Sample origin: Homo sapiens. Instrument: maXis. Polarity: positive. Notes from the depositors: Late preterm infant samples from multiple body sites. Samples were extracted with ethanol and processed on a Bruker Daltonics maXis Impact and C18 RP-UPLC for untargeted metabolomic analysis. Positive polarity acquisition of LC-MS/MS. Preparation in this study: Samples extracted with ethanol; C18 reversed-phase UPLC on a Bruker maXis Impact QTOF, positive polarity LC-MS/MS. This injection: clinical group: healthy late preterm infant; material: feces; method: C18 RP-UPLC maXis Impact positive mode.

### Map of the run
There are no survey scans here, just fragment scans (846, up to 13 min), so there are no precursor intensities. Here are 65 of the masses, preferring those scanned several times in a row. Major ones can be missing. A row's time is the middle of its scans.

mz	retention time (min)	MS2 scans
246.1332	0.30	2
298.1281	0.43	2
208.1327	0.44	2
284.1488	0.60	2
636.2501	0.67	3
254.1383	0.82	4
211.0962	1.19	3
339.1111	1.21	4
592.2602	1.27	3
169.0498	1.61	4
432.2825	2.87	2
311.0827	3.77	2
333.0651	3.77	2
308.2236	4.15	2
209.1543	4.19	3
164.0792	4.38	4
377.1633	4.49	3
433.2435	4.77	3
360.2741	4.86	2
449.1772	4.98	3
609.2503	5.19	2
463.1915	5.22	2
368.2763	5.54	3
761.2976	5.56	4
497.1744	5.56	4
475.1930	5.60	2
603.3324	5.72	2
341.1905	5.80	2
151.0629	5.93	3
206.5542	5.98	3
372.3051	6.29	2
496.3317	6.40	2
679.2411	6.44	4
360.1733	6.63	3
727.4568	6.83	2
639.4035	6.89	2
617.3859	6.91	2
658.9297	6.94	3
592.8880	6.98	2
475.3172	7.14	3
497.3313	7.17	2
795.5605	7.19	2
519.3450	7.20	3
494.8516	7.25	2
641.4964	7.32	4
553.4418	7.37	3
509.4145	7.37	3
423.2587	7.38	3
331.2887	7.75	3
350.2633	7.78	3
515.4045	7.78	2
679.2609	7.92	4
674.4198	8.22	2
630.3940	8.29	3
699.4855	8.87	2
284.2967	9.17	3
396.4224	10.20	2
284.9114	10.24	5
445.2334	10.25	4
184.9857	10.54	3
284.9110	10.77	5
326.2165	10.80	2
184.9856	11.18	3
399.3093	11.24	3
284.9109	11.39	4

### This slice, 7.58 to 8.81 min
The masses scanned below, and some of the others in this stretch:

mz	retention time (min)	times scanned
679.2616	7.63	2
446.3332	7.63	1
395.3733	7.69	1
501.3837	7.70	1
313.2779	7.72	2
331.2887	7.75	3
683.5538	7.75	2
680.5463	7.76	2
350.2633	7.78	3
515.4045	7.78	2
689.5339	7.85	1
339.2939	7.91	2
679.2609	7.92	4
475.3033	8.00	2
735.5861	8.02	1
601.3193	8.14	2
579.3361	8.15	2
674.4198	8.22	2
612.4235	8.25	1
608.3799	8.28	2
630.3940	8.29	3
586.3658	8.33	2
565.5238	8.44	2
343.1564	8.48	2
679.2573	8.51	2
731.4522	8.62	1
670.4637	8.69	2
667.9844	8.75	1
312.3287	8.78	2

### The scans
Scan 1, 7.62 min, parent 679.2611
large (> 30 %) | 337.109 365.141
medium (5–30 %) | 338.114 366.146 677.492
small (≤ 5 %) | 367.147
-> Candidate ion formulas, none certain: C33H43O15+ 0.30.

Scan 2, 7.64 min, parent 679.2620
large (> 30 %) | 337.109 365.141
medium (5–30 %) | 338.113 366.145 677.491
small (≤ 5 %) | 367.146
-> Candidate ion formulas, none certain: C33H43O15+ 0.29.

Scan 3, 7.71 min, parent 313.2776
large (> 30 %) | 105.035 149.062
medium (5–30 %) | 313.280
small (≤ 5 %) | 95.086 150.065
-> Composition C19H37O3+; not identified further. This scan alone may not settle the call. Much of the strong signal is not assigned to this ion.

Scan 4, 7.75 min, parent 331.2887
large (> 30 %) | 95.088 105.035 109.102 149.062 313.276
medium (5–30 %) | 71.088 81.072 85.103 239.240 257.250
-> Composition C19H39O4+; not identified further. This scan alone may not settle the call. Much of the strong signal is not assigned to this ion.

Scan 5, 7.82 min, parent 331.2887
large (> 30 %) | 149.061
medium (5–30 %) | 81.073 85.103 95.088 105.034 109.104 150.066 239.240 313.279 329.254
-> Composition C19H39O4+; not identified further. This scan alone may not settle the call. Much of the strong signal is not assigned to this ion.

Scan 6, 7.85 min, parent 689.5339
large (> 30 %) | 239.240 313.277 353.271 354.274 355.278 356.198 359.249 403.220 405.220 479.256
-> Unknown.

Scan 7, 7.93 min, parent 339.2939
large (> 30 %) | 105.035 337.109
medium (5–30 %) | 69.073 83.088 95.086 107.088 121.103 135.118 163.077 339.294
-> Composition C21H39O3+; not identified further. This scan alone may not settle the call. Much of the strong signal is not assigned to this ion.

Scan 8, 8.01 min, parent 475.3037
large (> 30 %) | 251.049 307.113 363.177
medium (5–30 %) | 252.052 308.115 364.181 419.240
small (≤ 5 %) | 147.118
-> Best ion formula, uncertain: C28H44O4P+. This scan alone may not settle the call.

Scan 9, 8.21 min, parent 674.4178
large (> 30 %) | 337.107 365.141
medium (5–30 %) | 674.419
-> Candidate ion formulas, none certain: C38H61NO7P+ 0.13.

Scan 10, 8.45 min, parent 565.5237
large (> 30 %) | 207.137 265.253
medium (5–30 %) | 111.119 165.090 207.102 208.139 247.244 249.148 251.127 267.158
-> Composition C36H69O4+; not identified further. Class: Fatty Acyls. This scan alone may not settle the call.
Peak assignments: 165.090: C10H13O2+; 207.137: C13H19O2+; 247.244: C18H31+; 265.253: C18H33O+

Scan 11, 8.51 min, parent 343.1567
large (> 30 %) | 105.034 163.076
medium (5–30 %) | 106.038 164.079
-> Tentatively Di(propylene glycol) dibenzoate, CC(COCC(C)OC(=O)c1ccccc1)OC(=O)c1ccccc1 (C20H22O5, [M+H]+). Class: Benzene and substituted derivatives.
Peak assignments: 105.034: C7H5O+; 163.076: C10H11O2+
Ranked candidates for C20H22O5 [M+H]+: 0.61 Di(propylene glycol) dibenzoate, CC(COCC(C)OC(=O)c1ccccc1)OC(=O)c1ccccc1; 0.11 2-(2-benzoyloxypropoxy)propyl benzoate, CC(COC(=O)c1ccccc1)OCC(C)OC(=O)c1ccccc1; 0.10 3-(3-benzoyloxypropoxy)propyl benzoate, O=C(OCCCOCCCOC(=O)c1ccccc1)c1ccccc1; 0.09 2-(1-benzoyloxypropan-2-yloxy)propyl benzoate, CC(COC(=O)c1ccccc1)OC(C)COC(=O)c1ccccc1; 0.09 something else

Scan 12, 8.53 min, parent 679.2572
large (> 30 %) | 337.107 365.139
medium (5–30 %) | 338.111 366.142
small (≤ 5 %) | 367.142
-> Candidate ion formulas, none certain: C33H43O15+ 0.25; C40H39O10+ 0.09.

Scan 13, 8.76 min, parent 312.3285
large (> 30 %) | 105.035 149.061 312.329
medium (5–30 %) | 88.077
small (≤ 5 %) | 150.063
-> Composition C20H42NO+; not identified further. This scan alone may not settle the call.

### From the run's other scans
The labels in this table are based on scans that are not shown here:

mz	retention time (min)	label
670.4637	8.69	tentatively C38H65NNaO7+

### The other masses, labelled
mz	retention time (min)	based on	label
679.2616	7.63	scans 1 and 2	unknown
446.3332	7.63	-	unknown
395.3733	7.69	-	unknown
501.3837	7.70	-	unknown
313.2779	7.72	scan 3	probably C19H37O3+ (the spectrum may be mixed)
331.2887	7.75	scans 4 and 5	probably C19H39O4+ (the spectrum may be mixed)
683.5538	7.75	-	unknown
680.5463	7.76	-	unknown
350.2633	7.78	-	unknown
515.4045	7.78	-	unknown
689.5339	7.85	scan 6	unknown
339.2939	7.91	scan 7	probably C21H39O3+ (the spectrum may be mixed)
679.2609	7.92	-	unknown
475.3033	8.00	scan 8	tentatively C28H44O4P+
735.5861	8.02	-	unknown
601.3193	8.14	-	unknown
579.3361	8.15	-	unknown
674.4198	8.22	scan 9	unknown
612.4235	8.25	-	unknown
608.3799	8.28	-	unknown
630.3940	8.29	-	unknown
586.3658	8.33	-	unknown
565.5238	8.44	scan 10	probably C36H69O4+
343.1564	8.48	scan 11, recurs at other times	tentatively Di(propylene glycol) dibenzoate, C20H22O5 [M+H]+, usually a lab contaminant (perhaps background, or a peak's tail)
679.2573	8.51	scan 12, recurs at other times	unknown (perhaps background, or a peak's tail)
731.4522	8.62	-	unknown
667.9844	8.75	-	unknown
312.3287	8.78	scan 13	probably C20H42NO+